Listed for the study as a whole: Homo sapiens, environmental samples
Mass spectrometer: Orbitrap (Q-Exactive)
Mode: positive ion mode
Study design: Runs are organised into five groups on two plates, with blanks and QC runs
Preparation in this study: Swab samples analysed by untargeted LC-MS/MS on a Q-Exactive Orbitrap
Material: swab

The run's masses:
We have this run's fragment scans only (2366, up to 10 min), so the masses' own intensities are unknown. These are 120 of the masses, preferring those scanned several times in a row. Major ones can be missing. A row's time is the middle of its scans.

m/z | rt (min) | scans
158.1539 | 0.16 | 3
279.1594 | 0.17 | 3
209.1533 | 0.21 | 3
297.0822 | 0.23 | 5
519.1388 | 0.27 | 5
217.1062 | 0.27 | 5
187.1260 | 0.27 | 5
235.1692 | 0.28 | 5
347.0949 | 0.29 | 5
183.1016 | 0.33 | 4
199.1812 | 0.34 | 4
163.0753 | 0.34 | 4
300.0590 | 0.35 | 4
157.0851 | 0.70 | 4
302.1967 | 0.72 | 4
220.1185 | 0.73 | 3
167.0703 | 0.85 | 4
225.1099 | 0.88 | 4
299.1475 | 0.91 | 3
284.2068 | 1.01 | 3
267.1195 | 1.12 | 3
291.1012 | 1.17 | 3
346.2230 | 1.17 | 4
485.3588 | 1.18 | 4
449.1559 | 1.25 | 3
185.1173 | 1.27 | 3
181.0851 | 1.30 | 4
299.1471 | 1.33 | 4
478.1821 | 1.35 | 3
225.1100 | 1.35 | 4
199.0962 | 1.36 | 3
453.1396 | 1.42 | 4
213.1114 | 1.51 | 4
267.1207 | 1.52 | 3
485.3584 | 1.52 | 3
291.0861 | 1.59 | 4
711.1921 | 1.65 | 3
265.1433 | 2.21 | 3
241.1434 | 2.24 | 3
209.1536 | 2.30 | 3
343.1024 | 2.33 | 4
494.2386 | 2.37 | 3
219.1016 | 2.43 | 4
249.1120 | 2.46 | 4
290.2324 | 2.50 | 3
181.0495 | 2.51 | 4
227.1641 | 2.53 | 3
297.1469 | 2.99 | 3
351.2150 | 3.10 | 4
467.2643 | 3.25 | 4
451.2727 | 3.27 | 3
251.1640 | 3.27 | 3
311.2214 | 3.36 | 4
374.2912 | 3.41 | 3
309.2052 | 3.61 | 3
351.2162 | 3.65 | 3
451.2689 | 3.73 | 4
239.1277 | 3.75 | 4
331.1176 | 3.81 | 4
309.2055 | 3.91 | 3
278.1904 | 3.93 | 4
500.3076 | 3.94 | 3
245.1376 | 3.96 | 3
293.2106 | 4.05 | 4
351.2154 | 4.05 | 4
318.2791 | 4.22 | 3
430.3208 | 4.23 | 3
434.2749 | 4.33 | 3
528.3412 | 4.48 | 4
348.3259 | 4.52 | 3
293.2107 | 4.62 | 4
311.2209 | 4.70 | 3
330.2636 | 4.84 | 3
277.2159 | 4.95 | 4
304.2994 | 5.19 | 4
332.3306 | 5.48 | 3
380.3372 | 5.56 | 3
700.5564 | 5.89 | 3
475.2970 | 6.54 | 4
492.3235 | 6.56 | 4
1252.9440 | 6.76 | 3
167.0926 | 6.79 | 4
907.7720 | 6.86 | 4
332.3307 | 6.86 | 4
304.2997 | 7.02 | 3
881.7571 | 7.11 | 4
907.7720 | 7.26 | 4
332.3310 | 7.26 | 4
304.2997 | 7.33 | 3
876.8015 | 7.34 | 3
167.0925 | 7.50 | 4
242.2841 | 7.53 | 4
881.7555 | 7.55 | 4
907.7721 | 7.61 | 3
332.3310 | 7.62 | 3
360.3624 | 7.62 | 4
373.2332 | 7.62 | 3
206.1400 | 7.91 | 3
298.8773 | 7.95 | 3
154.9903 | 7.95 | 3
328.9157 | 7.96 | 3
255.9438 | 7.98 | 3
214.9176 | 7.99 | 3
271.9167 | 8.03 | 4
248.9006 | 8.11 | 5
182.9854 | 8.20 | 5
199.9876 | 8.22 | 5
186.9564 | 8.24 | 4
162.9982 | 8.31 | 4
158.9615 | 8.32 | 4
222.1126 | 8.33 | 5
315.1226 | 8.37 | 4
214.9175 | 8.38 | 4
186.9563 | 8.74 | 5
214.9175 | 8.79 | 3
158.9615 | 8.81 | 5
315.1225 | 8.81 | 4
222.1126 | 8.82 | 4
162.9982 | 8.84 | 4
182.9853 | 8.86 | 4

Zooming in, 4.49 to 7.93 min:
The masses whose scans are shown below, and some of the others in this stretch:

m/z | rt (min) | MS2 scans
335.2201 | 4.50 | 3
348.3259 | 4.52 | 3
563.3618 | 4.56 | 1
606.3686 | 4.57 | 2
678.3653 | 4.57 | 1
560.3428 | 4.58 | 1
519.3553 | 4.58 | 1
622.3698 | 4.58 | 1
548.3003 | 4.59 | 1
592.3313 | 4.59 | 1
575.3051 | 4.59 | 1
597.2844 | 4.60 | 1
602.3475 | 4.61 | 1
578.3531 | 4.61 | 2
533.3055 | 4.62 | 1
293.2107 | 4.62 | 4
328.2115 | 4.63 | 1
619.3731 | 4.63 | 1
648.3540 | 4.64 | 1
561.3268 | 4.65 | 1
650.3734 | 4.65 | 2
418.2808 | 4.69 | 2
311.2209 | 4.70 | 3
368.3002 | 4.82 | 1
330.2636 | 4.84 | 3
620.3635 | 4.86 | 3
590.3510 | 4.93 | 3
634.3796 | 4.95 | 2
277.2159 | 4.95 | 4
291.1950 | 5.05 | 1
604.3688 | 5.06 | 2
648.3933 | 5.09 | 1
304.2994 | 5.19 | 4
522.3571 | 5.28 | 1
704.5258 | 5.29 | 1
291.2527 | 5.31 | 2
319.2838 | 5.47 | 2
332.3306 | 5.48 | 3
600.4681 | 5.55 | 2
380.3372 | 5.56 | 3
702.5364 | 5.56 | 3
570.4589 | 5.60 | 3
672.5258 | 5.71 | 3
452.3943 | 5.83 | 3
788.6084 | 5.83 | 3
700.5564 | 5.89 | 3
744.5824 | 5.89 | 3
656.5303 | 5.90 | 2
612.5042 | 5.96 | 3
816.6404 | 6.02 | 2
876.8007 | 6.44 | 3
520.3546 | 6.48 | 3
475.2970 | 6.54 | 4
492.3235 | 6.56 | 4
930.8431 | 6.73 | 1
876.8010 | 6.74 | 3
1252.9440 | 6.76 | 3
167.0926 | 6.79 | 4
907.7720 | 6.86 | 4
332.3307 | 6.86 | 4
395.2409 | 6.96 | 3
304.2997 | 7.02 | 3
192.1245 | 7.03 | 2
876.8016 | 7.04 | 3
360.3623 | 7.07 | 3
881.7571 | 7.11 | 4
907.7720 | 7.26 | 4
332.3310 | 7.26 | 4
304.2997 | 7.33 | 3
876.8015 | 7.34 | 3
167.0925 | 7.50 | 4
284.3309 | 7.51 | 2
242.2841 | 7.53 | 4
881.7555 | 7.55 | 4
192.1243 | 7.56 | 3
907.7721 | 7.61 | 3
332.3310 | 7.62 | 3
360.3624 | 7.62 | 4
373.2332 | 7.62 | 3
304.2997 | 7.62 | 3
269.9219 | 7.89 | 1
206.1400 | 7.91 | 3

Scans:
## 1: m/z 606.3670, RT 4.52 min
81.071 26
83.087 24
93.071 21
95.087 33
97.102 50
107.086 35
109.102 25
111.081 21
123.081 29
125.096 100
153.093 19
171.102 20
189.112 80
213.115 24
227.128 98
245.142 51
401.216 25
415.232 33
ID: Small ions: 171.102 C9H15O3+, 111.081 C7H11O+, 109.102 C8H13+, 107.086 C8H11+, 97.102 C7H13+.

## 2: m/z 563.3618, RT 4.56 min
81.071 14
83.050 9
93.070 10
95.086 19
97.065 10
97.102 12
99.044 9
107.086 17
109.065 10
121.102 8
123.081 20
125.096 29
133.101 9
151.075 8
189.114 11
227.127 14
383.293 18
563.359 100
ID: Small ions: 133.101 C10H13+, 121.102 C9H13+, 109.065 C7H9O+, 107.086 C8H11+, 99.044 C5H7O2+, 97.102 C7H13+, 97.065 C6H9O+, 95.086 C7H11+, 93.070 C7H9+, 83.050 C5H7O+, 81.071 C6H9+.

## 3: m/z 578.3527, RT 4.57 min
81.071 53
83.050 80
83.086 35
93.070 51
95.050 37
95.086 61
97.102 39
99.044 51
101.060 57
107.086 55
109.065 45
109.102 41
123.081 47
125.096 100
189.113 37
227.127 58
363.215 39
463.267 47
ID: Best ion formula, uncertain: C28H52NO11+.
Peak assignments: 227.127 C12H19O4+ | 109.102 C8H13+ | 109.065 C7H9O+ | 107.086 C8H11+ | 101.060 C5H9O2+ | 99.044 C5H7O2+ | 97.102 C7H13+ | 95.086 C7H11+ | 95.050 C6H7O+ | 93.070 C7H9+ | 83.086 C6H11+ | 83.050 C5H7O+ | 81.071 C6H9+

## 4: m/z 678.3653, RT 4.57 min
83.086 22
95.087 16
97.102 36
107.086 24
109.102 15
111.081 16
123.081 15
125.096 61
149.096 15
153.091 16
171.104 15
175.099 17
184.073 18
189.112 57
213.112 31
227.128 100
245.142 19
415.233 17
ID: Small ions: 111.081 C7H11O+, 109.102 C8H13+, 107.086 C8H11+, 97.102 C7H13+, 83.086 C6H11+. Tentative formulas, best first: C39H52NO9+ 0.12.

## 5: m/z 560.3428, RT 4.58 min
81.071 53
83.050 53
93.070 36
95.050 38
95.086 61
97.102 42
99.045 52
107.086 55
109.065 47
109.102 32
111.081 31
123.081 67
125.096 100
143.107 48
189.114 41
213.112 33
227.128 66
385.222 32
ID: The ion is C28H50NO10+. This ion alone may not settle the call.
Peak assignments: 385.222 C20H33O7+ | 227.128 C12H19O4+ | 213.112 C11H17O4+ | 143.107 C8H15O2+ | 111.081 C7H11O+ | 109.102 C8H13+ | 109.065 C7H9O+ | 107.086 C8H11+ | 99.045 C5H7O2+ | 97.102 C7H13+ | 95.086 C7H11+ | 95.050 C6H7O+ | 93.070 C7H9+ | 83.050 C5H7O+ | 81.071 C6H9+

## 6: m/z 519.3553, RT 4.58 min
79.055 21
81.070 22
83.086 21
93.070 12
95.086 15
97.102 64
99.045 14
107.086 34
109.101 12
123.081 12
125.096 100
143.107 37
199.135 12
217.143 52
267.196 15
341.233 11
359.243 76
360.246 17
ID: Best ion formula, uncertain: C27H51O9+.
Peak assignments: 359.243 C19H35O6+ | 341.233 C19H33O5+ | 267.196 C16H27O3+ | 217.143 C11H21O4+ | 143.107 C8H15O2+ | 109.101 C8H13+ | 107.086 C8H11+ | 99.045 C5H7O2+ | 97.102 C7H13+ | 95.086 C7H11+ | 93.070 C7H9+ | 83.086 C6H11+ | 81.070 C6H9+ | 79.055 C6H7+

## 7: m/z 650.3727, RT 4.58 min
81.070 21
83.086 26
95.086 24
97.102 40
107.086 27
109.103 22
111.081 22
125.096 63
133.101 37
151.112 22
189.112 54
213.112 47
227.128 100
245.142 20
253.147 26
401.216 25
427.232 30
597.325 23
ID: Best ion formula, uncertain: C31H56NO13+. A better scan would help confirm this.
Peak assignments: 597.325 C31H49O11+ | 427.232 C22H35O8+ | 401.216 C20H33O8+ | 253.147 C17H19NO+• | 245.142 C15H19NO2+• | 227.128 C12H19O4+ | 213.112 C11H17O4+ | 189.112 C9H17O4+ | 151.112 C10H15O+ | 133.101 C10H13+ | 111.081 C7H11O+ | 107.086 C8H11+ | 97.102 C7H13+ | 95.086 C7H11+ | 83.086 C6H11+ | 81.070 C6H9+

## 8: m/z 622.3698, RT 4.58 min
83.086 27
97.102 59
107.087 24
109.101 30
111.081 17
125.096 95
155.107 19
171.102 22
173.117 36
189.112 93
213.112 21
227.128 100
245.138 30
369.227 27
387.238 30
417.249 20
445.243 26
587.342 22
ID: Best ion formula, uncertain: C30H54NO12+.

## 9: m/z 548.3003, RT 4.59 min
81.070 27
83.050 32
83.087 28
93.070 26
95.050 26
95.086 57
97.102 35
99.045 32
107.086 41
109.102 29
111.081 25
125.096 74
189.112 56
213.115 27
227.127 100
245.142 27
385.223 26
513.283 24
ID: Small ions: 111.081 C7H11O+, 109.102 C8H13+, 107.086 C8H11+, 99.045 C5H7O2+, 97.102 C7H13+, 95.086 C7H11+, 95.050 C6H7O+, 93.070 C7H9+, 83.050 C5H7O+, 81.070 C6H9+.

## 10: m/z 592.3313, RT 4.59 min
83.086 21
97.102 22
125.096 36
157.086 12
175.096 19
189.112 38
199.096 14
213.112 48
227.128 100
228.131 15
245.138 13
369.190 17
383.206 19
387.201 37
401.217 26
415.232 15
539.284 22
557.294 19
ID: Best ion formula, uncertain: C28H50NO12+.
Peak assignments: 557.294 C28H45O11+ | 539.284 C28H43O10+ | 415.232 C21H35O8+ | 401.217 C20H33O8+ | 387.201 C19H31O8+ | 383.206 C20H31O7+ | 369.190 C19H29O7+ | 245.138 C12H21O5+ | 227.128 C12H19O4+ | 213.112 C11H17O4+ | 199.096 C10H15O4+ | 189.112 C9H17O4+ | 175.096 C8H15O4+ | 157.086 C8H13O3+ | 97.102 C7H13+ | 83.086 C6H11+

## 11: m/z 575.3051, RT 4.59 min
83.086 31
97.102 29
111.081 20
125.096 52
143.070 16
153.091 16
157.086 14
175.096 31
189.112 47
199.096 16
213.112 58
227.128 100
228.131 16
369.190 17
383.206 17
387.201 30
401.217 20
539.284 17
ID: Best ion formula, uncertain: C28H47O12+.
Peak assignments: 539.284 C28H43O10+ | 401.217 C20H33O8+ | 387.201 C19H31O8+ | 383.206 C20H31O7+ | 369.190 C19H29O7+ | 227.128 C12H19O4+ | 213.112 C11H17O4+ | 199.096 C10H15O4+ | 189.112 C9H17O4+ | 175.096 C8H15O4+ | 157.086 C8H13O3+ | 153.091 C9H13O2+ | 143.070 C7H11O3+ | 111.081 C7H11O+ | 97.102 C7H13+ | 83.086 C6H11+

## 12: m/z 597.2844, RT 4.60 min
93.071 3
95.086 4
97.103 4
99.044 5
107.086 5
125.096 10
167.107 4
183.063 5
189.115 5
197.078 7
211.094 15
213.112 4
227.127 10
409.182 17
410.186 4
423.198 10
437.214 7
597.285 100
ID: Best ion formula, uncertain: C28H46NaO12+. A better scan would help confirm this.
Peak assignments: 597.285 precursor | 437.214 C21H34NaO8+ | 423.198 C20H32NaO8+ | 409.182 C19H30NaO8+ | 227.127 C12H19O4+ | 213.112 C11H17O4+ | 211.094 C9H16NaO4+ | 197.078 C8H14NaO4+ | 183.063 C7H12NaO4+ | 167.107 C10H15O2+ | 107.086 C8H11+ | 99.044 C5H7O2+ | 95.086 C7H11+

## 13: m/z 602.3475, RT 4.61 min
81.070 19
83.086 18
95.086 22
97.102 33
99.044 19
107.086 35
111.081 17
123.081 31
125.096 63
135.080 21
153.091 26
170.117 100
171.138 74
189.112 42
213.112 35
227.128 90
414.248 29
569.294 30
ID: Small ions: 111.081 C7H11O+, 107.086 C8H11+, 99.044 C5H7O2+, 97.102 C7H13+, 95.086 C7H11+, 83.086 C6H11+, 81.070 C6H9+. Tentative formulas, best first: C37H48NO6+ 0.39.

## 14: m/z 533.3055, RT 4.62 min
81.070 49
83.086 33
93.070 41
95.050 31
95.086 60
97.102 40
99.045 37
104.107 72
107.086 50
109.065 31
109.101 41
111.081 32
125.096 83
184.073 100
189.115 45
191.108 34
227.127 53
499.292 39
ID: Small ions: 111.081 C7H11O+, 109.101 C8H13+, 109.065 C7H9O+, 107.086 C8H11+, 104.107 C5H14NO+, 99.045 C5H7O2+, 97.102 C7H13+, 95.086 C7H11+, 95.050 C6H7O+, 93.070 C7H9+, 83.086 C6H11+, 81.070 C6H9+. Commonly read as 104.107 (choline), though other structures fit.

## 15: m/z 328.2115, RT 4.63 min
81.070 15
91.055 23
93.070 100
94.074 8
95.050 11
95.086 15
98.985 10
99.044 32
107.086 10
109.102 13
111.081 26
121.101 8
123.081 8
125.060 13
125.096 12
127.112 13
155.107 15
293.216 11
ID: C17H30NO5+; most likely C17H26O5 as [M+NH4]+. No structure assigned.
Peak assignments: 155.107 C9H15O2+ | 127.112 C8H15O+ | 125.060 C7H9O2+ | 121.101 C9H13+ | 111.081 C7H11O+ | 109.102 C8H13+ | 107.086 C8H11+ | 99.044 C5H7O2+ | 95.086 C7H11+ | 95.050 C6H7O+ | 93.070 C7H9+ | 91.055 C7H7+ | 81.070 C6H9+

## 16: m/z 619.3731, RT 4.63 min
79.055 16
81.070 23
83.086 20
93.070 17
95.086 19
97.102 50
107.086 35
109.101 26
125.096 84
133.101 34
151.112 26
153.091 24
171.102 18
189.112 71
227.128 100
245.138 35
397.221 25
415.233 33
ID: Small ions: 133.101 C10H13+, 109.101 C8H13+, 107.086 C8H11+, 97.102 C7H13+, 95.086 C7H11+, 93.070 C7H9+, 83.086 C6H11+, 81.070 C6H9+, 79.055 C6H7+.

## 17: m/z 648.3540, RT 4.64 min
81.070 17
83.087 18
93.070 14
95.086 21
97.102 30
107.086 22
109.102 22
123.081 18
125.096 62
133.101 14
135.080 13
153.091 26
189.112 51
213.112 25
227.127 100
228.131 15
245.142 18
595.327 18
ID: Small ions: 133.101 C10H13+, 109.102 C8H13+, 107.086 C8H11+, 97.102 C7H13+, 95.086 C7H11+, 93.070 C7H9+, 81.070 C6H9+. Tentative formulas, best first: C38H50NO8+ 0.32.

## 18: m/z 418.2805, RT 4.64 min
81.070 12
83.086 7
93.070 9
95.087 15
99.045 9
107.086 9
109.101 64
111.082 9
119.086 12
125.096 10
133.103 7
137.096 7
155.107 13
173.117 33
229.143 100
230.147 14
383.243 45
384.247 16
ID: Best ion formula, uncertain: C21H40NO7+.
Peak assignments: 383.243 C21H35O6+ | 229.143 C12H21O4+ | 173.117 C9H17O3+ | 155.107 C9H15O2+ | 137.096 C9H13O+ | 119.086 C9H11+ | 109.101 C8H13+ | 107.086 C8H11+ | 99.045 C5H7O2+ | 93.070 C7H9+ | 83.086 C6H11+ | 81.070 C6H9+

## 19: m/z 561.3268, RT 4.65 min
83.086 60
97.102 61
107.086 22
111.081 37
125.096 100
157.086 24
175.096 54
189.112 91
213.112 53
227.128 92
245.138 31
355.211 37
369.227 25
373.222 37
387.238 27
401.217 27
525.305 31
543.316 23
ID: Best ion formula, uncertain: C28H49O11+.
Peak assignments: 543.316 C28H47O10+ | 525.305 C28H45O9+ | 401.217 C20H33O8+ | 387.238 C20H35O7+ | 373.222 C19H33O7+ | 369.227 C20H33O6+ | 355.211 C19H31O6+ | 245.138 C12H21O5+ | 227.128 C12H19O4+ | 213.112 C11H17O4+ | 189.112 C9H17O4+ | 175.096 C8H15O4+ | 157.086 C8H13O3+ | 111.081 C7H11O+ | 107.086 C8H11+ | 97.102 C7H13+ | 83.086 C6H11+

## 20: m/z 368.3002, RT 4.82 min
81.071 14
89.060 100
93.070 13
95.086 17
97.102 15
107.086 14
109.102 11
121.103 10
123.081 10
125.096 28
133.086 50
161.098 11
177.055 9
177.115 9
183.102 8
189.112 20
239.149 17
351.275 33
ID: C18H42NO6+; most likely C18H38O6 as [M+NH4]+. No structure assigned. Likely class: Organooxygen compounds.
Possible structures for C18H38O6 [M+NH4]+ (probability): 3,6,9,12,15-Pentaoxatricosan-1-ol, CCCCCCCCOCCOCCOCCOCCOCCO, p=0.36 | other, p=0.64
Peak assignments: 351.275 C18H39O6+ | 239.149 C10H23O6+ | 189.112 C9H17O4+ | 183.102 C10H15O3+ | 133.086 C6H13O3+ | 109.102 C8H13+ | 107.086 C8H11+ | 97.102 C7H13+ | 95.086 C7H11+ | 93.070 C7H9+ | 89.060 C4H9O2+ | 81.071 C6H9+

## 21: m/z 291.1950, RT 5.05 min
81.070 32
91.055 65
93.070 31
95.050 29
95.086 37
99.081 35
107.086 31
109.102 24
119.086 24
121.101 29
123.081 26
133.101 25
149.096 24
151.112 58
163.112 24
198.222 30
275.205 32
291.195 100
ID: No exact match. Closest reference: FA 18:4;O ([M+H-H2O]+ 275.2006), shifted by +15.9949 (+O). That gives C18H27O3+. The formula is firmer than the structure.
Peak assignments: 291.195 precursor | 163.112 C11H15O+ | 151.112 C10H15O+ | 149.096 C10H13O+ | 133.101 C10H13+ | 121.101 C9H13+ | 119.086 C9H11+ | 109.102 C8H13+ | 107.086 C8H11+ | 99.081 C6H11O+ | 95.086 C7H11+ | 95.050 C6H7O+ | 93.070 C7H9+ | 91.055 C7H7+ | 81.070 C6H9+

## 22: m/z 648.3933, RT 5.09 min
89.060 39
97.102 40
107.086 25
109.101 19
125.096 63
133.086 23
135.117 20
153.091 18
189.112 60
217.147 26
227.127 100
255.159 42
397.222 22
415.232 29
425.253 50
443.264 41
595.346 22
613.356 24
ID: The ion is C32H58NO12+. Likely class: Glycerolipids.
Peak assignments: 613.356 C32H53O11+ | 595.346 C32H51O10+ | 443.264 C23H39O8+ | 425.253 C23H37O7+ | 415.232 C21H35O8+ | 397.222 C21H33O7+ | 255.159 C14H23O4+ | 227.127 C12H19O4+ | 217.147 C14H19NO+• | 189.112 C9H17O4+ | 153.091 C9H13O2+ | 135.117 C10H15+ | 133.086 C6H13O3+ | 109.101 C8H13+ | 107.086 C8H11+ | 97.102 C7H13+ | 89.060 C4H9O2+

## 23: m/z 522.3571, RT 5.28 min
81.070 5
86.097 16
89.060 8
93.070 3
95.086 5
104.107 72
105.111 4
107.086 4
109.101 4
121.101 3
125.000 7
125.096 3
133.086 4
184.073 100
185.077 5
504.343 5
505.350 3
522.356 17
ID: Level 3: LPC 18:1 | C26H52NO7P | [M+H]+.
Peak assignments: 522.356 precursor | 504.343 C26H51NO6P+ | 184.073 C5H15NO4P+ | 125.000 C2H6O4P+ | 107.086 C8H11+ | 104.107 C5H14NO+ | 95.086 C7H11+ | 86.097 C5H12N+ | 81.070 C6H9+

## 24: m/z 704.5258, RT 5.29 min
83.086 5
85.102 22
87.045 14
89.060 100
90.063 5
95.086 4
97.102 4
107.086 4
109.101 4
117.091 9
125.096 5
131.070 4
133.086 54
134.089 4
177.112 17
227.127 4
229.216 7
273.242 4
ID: Small ions: 89.060 C4H9O2+, 87.045 C4H7O2+, 85.102 C6H13+. Commonly read as 89.060 (polyethylene glycol unit), though other structures fit. Tentative formulas, best first: C38H75NO8P+ 0.14.

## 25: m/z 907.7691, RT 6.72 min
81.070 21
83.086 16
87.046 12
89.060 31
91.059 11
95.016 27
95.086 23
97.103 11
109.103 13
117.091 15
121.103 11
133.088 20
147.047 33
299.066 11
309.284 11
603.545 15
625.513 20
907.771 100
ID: Best ion formula, uncertain: C57H104NaO6+.

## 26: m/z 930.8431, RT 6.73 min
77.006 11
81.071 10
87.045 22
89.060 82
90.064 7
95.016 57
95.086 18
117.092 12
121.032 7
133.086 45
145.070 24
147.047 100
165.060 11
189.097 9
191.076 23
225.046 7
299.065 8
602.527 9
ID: Best ion formula, uncertain: C59H112NO6+.

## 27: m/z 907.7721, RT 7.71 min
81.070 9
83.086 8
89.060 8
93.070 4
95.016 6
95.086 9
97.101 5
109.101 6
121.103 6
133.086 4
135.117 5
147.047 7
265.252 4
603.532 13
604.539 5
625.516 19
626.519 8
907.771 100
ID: Best ion formula, uncertain: C57H104NaO6+.
Peak assignments: 907.771 precursor | 265.252 C18H33O+ | 135.117 C10H15+ | 109.101 C8H13+ | 97.101 C7H13+ | 95.086 C7H11+ | 93.070 C7H9+ | 83.086 C6H11+ | 81.070 C6H9+

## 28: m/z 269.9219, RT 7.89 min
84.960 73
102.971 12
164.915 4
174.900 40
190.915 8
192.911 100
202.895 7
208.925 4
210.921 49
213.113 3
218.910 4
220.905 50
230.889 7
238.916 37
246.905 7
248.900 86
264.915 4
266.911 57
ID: Likely inorganic or metal-containing ion.

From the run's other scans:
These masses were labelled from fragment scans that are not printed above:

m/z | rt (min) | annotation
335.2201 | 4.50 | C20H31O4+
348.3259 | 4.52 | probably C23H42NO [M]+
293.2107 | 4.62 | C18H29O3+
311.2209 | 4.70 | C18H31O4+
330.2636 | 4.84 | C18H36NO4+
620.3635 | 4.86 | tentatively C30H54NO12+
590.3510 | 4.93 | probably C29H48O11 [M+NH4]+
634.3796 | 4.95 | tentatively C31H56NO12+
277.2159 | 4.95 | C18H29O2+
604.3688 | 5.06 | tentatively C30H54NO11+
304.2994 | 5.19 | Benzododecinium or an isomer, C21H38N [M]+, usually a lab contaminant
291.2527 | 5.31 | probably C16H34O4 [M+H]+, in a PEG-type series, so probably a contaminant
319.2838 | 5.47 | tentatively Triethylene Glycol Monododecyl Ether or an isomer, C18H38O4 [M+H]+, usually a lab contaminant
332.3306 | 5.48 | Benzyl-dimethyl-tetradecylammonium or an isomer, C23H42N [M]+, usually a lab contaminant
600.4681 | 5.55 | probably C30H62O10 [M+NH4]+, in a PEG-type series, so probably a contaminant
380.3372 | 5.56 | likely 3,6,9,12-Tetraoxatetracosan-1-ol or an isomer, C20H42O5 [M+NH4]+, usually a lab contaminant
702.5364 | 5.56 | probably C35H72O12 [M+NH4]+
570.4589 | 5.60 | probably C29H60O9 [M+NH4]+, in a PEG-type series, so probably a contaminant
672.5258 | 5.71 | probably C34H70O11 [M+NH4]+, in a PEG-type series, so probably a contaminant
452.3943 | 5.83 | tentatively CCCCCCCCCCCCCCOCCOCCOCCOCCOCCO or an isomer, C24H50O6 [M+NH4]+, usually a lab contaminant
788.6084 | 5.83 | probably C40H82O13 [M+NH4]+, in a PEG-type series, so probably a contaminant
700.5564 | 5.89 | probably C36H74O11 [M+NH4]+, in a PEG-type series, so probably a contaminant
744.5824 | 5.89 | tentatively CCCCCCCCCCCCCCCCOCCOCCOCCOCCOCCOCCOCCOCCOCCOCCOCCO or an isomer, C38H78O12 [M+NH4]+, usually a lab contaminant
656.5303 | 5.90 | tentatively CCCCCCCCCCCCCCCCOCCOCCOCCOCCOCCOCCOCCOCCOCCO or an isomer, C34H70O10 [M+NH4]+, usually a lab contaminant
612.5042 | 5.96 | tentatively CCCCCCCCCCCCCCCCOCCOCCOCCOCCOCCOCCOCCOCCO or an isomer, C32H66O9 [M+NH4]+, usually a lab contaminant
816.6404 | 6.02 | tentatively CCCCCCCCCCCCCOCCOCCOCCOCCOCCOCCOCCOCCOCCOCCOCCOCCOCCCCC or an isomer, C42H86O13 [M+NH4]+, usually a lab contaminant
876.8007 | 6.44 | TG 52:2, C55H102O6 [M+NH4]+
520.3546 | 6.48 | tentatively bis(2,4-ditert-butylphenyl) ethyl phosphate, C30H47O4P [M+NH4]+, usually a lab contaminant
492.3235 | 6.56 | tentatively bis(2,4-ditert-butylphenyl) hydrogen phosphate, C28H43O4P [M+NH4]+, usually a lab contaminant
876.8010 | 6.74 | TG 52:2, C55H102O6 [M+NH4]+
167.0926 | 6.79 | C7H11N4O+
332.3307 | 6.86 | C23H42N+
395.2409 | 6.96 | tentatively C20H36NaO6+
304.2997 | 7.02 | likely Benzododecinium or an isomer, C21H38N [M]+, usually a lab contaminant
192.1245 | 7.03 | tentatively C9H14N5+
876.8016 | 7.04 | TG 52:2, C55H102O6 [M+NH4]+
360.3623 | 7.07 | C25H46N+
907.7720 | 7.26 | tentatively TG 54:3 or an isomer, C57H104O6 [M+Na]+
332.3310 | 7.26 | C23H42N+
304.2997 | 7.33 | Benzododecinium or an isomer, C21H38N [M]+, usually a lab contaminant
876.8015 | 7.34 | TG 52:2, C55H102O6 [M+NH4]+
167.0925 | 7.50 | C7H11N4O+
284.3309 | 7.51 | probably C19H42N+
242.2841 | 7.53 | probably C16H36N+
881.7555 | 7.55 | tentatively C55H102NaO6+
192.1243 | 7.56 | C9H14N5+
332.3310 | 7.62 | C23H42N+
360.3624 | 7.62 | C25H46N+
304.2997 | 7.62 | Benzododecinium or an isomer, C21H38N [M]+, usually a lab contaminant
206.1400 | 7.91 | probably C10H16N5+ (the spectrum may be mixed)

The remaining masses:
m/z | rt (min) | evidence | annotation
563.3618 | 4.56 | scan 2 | not assigned
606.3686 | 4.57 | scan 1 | not assigned
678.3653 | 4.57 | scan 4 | not assigned
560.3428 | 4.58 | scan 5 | probably C28H50NO10+
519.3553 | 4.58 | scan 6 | tentatively C27H51O9+
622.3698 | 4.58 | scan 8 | perhaps an isotope peak of C30H54NO12+
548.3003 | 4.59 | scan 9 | not assigned
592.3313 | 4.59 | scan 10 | tentatively C28H50NO12+
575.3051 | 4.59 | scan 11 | tentatively C28H47O12+
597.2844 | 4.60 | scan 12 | tentatively C28H46NaO12+
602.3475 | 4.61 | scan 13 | not assigned
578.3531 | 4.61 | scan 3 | tentatively C28H52NO11+
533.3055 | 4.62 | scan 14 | not assigned
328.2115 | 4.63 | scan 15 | probably C17H26O5 [M+NH4]+
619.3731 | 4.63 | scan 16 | not assigned
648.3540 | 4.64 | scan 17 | not assigned
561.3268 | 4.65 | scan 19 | tentatively C28H49O11+
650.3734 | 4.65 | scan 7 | tentatively C31H56NO13+
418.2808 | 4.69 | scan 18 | tentatively C21H40NO7+
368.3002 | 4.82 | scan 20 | probably C18H38O6 [M+NH4]+
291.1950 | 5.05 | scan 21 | C18H27O3+
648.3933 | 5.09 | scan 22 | C32H58NO12+
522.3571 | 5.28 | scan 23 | LPC 18:1, C26H52NO7P [M+H]+
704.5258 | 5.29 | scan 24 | not assigned
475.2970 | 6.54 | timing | probably [M+H]+ of the molecule that gives 492.3235 (C28H43O4P), usually a lab contaminant
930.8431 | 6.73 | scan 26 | tentatively C59H112NO6+
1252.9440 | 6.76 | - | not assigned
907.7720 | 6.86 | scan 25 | tentatively C57H104NaO6+
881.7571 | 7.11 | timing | probably [M+Na]+ of the molecule that gives 876.8016 (TG 52:2)
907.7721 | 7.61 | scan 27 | tentatively C57H104NaO6+
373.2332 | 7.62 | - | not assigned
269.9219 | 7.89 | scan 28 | probably an inorganic or metal-containing ion

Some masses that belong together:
- At 6.56 min, 2 masses probably come from one molecule, tentatively bis(2,4-ditert-butylphenyl) hydrogen phosphate (C28H43O4P), usually a lab contaminant: 492.3235 [M+NH4]+ and 475.2970 [M+H]+.
- At 7.04 min, 2 masses probably come from one molecule, TG 52:2 (C55H102O6): 876.8016 [M+NH4]+ and 881.7571 [M+Na]+.